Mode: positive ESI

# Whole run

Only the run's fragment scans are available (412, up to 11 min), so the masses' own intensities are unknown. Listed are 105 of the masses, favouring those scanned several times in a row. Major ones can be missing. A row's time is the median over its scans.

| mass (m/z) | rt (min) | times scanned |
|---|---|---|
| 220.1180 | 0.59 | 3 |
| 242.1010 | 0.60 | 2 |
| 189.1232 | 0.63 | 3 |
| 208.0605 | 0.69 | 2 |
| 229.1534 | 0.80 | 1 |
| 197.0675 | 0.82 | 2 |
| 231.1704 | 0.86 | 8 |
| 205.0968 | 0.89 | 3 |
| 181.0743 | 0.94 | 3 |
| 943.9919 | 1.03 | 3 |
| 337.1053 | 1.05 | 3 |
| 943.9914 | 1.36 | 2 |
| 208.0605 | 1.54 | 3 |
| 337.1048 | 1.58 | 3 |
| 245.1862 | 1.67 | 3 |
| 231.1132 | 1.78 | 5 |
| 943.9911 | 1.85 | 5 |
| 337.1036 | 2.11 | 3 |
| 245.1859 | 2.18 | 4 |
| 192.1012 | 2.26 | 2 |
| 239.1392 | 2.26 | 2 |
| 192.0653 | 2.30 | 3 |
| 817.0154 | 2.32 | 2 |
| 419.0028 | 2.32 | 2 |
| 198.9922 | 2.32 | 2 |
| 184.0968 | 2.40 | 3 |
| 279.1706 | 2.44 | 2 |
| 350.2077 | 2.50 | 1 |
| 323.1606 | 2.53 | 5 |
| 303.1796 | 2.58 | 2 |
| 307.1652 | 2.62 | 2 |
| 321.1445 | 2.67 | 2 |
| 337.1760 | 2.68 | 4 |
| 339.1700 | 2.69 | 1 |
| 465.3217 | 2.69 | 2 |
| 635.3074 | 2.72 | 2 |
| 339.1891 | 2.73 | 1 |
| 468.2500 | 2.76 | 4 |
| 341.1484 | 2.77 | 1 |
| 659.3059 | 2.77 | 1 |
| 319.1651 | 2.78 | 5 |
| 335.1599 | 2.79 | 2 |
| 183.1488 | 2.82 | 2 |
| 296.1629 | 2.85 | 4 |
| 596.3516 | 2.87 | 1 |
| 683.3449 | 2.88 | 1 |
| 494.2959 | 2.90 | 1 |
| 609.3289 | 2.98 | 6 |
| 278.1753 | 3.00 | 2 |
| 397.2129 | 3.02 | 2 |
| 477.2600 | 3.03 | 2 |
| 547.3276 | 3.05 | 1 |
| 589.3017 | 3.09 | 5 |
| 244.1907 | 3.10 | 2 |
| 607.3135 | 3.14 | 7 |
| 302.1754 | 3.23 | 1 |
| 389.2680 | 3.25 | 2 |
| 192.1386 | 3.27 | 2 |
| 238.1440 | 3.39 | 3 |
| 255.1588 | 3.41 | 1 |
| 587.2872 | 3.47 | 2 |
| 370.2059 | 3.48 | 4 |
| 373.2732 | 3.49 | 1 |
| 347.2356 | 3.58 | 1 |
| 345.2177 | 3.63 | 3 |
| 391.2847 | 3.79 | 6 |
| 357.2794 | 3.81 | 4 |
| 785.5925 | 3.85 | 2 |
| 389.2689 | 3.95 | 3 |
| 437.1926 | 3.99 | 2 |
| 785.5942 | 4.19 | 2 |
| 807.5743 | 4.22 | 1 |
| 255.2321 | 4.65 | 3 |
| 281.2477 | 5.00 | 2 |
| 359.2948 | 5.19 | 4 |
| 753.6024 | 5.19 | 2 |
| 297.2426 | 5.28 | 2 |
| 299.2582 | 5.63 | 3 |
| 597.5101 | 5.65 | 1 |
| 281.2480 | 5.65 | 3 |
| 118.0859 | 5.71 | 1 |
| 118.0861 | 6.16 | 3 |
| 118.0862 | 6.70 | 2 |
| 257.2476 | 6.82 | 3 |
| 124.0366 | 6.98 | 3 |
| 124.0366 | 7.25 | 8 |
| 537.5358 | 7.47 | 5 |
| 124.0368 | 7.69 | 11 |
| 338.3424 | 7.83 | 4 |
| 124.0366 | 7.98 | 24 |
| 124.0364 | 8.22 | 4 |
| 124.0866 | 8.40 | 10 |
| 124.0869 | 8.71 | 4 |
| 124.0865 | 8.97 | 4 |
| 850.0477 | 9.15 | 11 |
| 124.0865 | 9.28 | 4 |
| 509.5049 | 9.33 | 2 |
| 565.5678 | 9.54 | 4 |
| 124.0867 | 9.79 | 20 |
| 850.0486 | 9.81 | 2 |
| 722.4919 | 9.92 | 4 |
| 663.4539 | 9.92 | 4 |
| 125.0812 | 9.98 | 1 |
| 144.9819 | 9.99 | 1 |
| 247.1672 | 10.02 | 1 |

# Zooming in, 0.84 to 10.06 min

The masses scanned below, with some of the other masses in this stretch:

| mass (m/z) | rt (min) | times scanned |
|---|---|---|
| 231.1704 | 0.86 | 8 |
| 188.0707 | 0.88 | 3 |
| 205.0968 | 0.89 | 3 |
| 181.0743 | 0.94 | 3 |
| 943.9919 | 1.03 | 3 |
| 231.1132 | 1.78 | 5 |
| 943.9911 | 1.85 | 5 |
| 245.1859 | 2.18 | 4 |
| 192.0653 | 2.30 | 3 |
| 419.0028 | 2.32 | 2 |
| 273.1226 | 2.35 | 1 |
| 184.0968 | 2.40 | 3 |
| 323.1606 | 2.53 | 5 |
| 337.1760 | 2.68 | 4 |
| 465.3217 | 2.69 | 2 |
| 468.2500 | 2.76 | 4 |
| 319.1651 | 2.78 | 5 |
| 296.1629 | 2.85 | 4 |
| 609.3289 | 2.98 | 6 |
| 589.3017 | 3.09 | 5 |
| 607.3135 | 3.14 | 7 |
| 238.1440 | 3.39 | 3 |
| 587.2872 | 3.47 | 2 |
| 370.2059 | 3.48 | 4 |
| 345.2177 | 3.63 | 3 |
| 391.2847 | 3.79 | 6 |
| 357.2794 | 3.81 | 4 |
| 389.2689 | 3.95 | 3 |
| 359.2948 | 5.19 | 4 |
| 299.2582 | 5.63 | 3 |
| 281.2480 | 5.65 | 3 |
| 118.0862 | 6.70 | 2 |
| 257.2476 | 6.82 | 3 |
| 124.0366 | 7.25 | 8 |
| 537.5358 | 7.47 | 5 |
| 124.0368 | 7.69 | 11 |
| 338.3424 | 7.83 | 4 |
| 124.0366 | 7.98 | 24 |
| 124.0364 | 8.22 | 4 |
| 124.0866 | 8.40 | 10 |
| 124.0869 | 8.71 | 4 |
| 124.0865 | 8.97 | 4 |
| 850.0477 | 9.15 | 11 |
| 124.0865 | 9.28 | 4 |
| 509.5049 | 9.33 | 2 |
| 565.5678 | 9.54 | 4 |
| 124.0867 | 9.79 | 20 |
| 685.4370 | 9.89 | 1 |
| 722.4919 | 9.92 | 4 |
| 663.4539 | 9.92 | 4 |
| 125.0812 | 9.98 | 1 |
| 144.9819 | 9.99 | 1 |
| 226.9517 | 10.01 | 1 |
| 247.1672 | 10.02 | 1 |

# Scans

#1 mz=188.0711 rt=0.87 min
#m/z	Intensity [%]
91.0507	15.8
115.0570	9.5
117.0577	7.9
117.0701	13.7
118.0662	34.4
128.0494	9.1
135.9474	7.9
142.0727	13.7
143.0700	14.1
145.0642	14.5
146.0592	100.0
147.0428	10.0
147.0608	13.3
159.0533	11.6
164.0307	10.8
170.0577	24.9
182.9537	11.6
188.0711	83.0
Ion formula C11H10NO2+; adduct and structure open.

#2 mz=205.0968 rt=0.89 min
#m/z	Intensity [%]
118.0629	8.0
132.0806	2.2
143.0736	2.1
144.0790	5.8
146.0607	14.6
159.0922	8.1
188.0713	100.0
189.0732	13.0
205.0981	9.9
Level 2: Tryptophan | C11H12N2O2 | [M+H]+ | OC(=O)C(N)Cc1c[nH]c2ccccc12 The spectrum does not separate it from O=C(O)CNCc1c[nH]c2ccccc12. Belongs to Organoheterocyclic compounds / Indoles and derivatives.
Peaks: 205.0981: C11H13N2O2+ (precursor); 188.0713: C11H10NO2+; 159.0922: C10H11N2+; 146.0607: C9H8NO+; 132.0806: C9H10N+

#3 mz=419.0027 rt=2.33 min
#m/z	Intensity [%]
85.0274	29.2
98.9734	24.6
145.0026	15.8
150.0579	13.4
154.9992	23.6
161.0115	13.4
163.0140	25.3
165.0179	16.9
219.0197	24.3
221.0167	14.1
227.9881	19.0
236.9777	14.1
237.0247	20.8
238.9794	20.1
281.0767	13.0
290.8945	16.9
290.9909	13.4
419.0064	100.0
Tentative composition C12H19Cl3NaO8+. This scan alone may not settle the call.

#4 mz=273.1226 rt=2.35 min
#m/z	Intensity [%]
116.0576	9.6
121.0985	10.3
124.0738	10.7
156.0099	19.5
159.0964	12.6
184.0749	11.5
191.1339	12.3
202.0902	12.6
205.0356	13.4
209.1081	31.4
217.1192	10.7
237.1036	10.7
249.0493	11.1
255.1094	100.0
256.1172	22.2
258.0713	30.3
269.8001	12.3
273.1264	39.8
Tentative composition C15H17N2O3+.

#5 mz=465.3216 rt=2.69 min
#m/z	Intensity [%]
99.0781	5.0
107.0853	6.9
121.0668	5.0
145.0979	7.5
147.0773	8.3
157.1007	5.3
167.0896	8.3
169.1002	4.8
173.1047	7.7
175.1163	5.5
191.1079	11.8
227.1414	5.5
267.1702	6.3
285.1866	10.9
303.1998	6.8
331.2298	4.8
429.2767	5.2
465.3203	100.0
Tentative composition C27H45O6+. This scan alone may not settle the call.

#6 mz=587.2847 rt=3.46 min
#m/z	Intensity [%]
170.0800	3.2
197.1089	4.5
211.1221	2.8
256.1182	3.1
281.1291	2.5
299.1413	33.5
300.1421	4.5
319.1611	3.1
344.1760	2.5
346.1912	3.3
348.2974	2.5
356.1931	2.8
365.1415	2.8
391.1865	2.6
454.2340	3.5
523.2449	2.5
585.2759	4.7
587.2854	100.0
Tentative composition C33H39N4O6+. This scan alone may not settle the call. Confidence 0.77.
Peaks: 587.2854: C33H39N4O6+ (precursor); 391.1865: C20H27N2O6+; 346.1912: C22H24N3O+; 344.1760: C22H22N3O+; 319.1611: C12H23N4O6+; 281.1291: C17H17N2O2+; 256.1182: C12H18NO5+; 211.1221: C14H15N2+

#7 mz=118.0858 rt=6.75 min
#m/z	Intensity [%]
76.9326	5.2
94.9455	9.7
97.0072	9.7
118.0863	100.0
Tentative composition C5H12NO2+.

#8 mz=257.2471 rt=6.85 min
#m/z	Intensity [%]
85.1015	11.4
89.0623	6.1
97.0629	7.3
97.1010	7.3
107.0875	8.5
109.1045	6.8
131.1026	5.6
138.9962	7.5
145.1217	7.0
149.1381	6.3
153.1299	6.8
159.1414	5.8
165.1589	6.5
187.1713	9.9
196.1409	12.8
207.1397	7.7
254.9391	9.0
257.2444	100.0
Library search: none. No confident formula. Fragments with one fitting formula: 97.1010 C7H13+, 85.1015 C6H13+.

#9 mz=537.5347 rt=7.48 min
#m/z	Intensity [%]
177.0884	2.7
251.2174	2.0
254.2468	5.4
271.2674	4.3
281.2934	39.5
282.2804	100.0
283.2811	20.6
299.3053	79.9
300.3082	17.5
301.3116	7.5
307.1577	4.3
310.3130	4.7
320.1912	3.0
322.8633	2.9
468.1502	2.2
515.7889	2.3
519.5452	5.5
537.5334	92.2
Tentatively N-[2-(hexadecanoylamino)ethyl]hexadecanamide, CCCCCCCCCCCCCCCC(=O)NCCNC(=O)CCCCCCCCCCCCCCC or a related isomer (C34H68N2O2, [M+H]+). Confidence 0.63. Class: Fatty Acyls. This scan alone may not settle the call.
Peaks: 537.5334: C34H69N2O2+ (precursor); 299.3053: C18H39N2O+; 282.2804: C18H36NO+; 281.2934: C18H37N2+; 254.2468: C16H32NO+

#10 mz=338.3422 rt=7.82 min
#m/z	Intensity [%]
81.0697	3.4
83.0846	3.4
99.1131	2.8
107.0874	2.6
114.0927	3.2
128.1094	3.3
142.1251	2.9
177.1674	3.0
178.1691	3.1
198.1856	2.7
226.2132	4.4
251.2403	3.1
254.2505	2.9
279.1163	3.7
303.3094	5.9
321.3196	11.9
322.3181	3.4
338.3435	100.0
Ion formula C22H44NO+; adduct and structure open.

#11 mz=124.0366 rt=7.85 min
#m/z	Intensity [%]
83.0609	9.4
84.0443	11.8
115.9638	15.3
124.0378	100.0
Tentative composition C4H7NNaO2+. This scan alone may not settle the call.

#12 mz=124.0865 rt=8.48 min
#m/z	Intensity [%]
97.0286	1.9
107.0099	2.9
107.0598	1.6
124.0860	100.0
C6H10N3+; most likely C6H9N3 as [M+H]+. No structure assigned.

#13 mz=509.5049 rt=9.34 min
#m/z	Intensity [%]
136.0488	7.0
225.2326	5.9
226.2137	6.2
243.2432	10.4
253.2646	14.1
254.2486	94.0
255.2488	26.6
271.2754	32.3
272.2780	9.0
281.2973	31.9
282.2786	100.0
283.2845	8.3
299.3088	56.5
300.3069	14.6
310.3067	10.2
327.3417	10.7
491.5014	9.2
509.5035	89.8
Tentatively N-[2-(tetradecanoylamino)ethyl]hexadecanamide, CCCCCCCCCCCCCCCC(=O)NCCNC(=O)CCCCCCCCCCCCC or a related isomer (C32H64N2O2, [M+H]+). This scan alone may not settle the call. Confidence 0.67.
Peaks: 509.5035: C32H65N2O2+ (precursor); 282.2786: C18H36NO+; 271.2754: C16H35N2O+; 254.2486: C16H32NO+; 253.2646: C16H33N2+; 243.2432: C14H31N2O+; 225.2326: C14H29N2+

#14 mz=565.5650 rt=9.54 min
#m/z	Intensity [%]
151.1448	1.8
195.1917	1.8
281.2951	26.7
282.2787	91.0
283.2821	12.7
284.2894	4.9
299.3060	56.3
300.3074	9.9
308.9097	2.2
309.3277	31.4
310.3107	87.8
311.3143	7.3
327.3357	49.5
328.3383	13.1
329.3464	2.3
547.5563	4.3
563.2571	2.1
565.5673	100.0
Likely N-[2-(hexadecanoylamino)ethyl]octadecanamide, CCCCCCCCCCCCCCCCCC(=O)NCCNC(=O)CCCCCCCCCCCCCCC or a close isomer (C36H72N2O2, [M+H]+). Confidence 0.72.
Peaks: 565.5673: C36H73N2O2+ (precursor); 547.5563: C36H71N2O+; 327.3357: C20H43N2O+; 310.3107: C20H40NO+; 309.3277: C20H41N2+; 299.3060: C18H39N2O+; 282.2787: C18H36NO+; 281.2951: C18H37N2+

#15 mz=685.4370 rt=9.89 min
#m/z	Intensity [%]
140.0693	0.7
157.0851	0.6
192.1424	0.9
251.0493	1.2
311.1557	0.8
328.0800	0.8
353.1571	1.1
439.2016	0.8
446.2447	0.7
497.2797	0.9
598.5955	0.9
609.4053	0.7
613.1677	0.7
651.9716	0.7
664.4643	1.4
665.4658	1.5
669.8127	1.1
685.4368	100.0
Ion formula C42H63NaO4P+; adduct and structure open. This ion alone may not settle the call.

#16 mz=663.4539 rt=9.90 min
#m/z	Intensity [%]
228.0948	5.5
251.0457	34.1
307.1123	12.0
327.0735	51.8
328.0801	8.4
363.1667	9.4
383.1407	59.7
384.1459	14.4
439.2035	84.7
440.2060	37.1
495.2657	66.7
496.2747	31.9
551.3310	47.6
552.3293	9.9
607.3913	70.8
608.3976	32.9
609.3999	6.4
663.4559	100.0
Level 3: C42H63O4P | [M+H]+ | Tris(2,4-di-tert-butylphenyl)phosphate or isomer | CC(C)(C)c1ccc(OP(=O)(Oc2ccc(C(C)(C)C)cc2C(C)(C)C)Oc2ccc(C(C)(C)C)cc2C(C)(C)C)c(C(C)(C)C)c1. Class: Organic acids and derivatives / Organic phosphoric acids and derivatives.
Peaks: 663.4559: C42H64O4P+ (precursor); 607.3913: C38H56O4P+; 551.3310: C34H48O4P+; 496.2747: C30H41O4P+•; 495.2657: C30H40O4P+; 439.2035: C26H32O4P+; 383.1407: C22H24O4P+

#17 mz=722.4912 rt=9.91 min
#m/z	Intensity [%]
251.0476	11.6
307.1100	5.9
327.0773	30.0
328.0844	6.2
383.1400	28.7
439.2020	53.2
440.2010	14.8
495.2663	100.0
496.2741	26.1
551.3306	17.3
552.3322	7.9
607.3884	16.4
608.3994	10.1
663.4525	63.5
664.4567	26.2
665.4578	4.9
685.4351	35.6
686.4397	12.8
Tentative composition C44H69NO5P+. Confidence 0.58.
Peaks: 663.4525: C42H64O4P+; 607.3884: C38H56O4P+; 551.3306: C34H48O4P+; 496.2741: C30H41O4P+•; 495.2663: C30H40O4P+; 440.2010: C25H31NO4P+; 439.2020: C26H32O4P+; 327.0773: C18H16O4P+

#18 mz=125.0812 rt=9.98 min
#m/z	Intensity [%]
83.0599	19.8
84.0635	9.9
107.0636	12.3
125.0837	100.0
C5H9N4+; most likely C5H8N4 as [M+H]+. No structure assigned.

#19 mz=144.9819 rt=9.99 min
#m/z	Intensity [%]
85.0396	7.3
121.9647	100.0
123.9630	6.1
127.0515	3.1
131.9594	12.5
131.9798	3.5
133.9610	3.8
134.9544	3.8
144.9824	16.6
Likely inorganic or metal-containing ion. Confidence 0.80.

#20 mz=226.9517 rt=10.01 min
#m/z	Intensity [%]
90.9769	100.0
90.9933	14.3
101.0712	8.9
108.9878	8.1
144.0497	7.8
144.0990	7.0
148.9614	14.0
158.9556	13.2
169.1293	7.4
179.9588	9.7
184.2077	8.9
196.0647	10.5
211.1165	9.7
Likely salt cluster ion. This scan alone may not settle the call. Confidence 0.95.

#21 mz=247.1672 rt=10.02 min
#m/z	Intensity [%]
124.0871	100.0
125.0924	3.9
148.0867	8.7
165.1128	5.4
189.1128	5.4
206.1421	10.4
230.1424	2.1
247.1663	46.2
Tentative composition C12H19N6+. This scan alone may not settle the call. Confidence 0.84.
Peaks: 247.1663: C12H19N6+ (precursor); 189.1128: C10H13N4+; 165.1128: C8H13N4+; 148.0867: C8H10N3+; 124.0871: C6H10N3+

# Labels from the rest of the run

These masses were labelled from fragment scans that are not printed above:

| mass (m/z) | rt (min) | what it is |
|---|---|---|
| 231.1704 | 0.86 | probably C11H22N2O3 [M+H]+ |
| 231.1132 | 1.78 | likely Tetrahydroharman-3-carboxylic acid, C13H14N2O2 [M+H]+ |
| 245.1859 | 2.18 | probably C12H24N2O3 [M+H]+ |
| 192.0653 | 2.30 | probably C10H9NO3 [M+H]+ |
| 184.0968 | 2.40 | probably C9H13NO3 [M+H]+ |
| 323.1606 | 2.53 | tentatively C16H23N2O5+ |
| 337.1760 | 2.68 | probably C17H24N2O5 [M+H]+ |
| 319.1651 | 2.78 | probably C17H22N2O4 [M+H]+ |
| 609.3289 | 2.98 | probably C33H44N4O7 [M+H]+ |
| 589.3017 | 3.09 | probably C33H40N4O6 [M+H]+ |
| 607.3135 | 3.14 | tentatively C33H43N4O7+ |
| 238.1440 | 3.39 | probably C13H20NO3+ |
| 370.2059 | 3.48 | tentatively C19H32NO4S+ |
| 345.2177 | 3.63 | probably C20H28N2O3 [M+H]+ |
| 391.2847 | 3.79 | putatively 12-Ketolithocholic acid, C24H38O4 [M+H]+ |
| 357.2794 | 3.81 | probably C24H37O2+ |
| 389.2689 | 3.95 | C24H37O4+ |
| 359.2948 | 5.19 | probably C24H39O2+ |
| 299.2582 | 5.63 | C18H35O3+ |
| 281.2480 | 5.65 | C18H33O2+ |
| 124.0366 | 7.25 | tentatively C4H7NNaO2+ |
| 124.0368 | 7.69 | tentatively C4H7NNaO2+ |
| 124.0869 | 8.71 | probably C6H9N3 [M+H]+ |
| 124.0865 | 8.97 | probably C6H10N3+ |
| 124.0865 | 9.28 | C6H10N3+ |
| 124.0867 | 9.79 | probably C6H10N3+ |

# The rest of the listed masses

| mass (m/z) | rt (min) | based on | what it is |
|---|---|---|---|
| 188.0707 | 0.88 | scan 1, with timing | probably [M+H-NH3]+ of the molecule that gives 205.0968 (putatively Tryptophan or an isomer) |
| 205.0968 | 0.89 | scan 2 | putatively Tryptophan or an isomer, C11H12N2O2 [M+H]+ |
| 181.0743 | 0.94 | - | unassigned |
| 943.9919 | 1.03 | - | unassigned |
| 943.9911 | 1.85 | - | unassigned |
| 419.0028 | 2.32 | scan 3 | tentatively C12H19Cl3NaO8+ |
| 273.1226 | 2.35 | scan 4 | tentatively C15H17N2O3+ |
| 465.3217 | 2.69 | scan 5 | tentatively C27H45O6+ |
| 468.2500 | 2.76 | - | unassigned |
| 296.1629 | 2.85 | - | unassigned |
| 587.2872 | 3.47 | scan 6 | tentatively C33H39N4O6+ |
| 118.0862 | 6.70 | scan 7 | tentatively C5H12NO2+ |
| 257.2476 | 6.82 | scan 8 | unassigned |
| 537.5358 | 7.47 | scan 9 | tentatively N-[2-(hexadecanoylamino)ethyl]hexadecanamide or an isomer, C34H68N2O2 [M+H]+, usually a lab contaminant |
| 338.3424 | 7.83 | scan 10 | probably C22H44NO+ |
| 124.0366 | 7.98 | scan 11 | tentatively C4H7NNaO2+ |
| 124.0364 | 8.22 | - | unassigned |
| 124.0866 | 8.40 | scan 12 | probably C6H9N3 [M+H]+ |
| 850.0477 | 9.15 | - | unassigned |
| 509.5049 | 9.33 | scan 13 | tentatively N-[2-(tetradecanoylamino)ethyl]hexadecanamide or an isomer, C32H64N2O2 [M+H]+, usually a lab contaminant |
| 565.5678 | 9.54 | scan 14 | likely N-[2-(hexadecanoylamino)ethyl]octadecanamide or an isomer, C36H72N2O2 [M+H]+, usually a lab contaminant |
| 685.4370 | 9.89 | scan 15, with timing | probably [M+Na]+ of the molecule that gives 663.4539 (tentatively Tris(2,4-di-tert-butylphenyl)phosphate or an isomer), usually a lab contaminant |
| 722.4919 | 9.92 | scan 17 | tentatively C44H69NO5P+ |
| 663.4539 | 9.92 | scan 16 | tentatively Tris(2,4-di-tert-butylphenyl)phosphate or an isomer, C42H63O4P [M+H]+, usually a lab contaminant |
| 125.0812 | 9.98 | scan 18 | probably C5H8N4 [M+H]+ |
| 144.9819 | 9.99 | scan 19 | probably an inorganic or metal-containing ion |
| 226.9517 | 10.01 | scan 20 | probably a salt cluster ion |
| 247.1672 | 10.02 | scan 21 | tentatively C12H19N6+ |

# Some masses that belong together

- At 0.89 min, 2 masses probably come from one molecule, putatively Tryptophan or an isomer (C11H12N2O2): 205.0968 [M+H]+ and 188.0707 [M+H-NH3]+.
- At 9.92 min, 2 masses probably come from one molecule, tentatively Tris(2,4-di-tert-butylphenyl)phosphate or an isomer (C42H63O4P), usually a lab contaminant: 663.4539 [M+H]+ and 685.4370 [M+Na]+.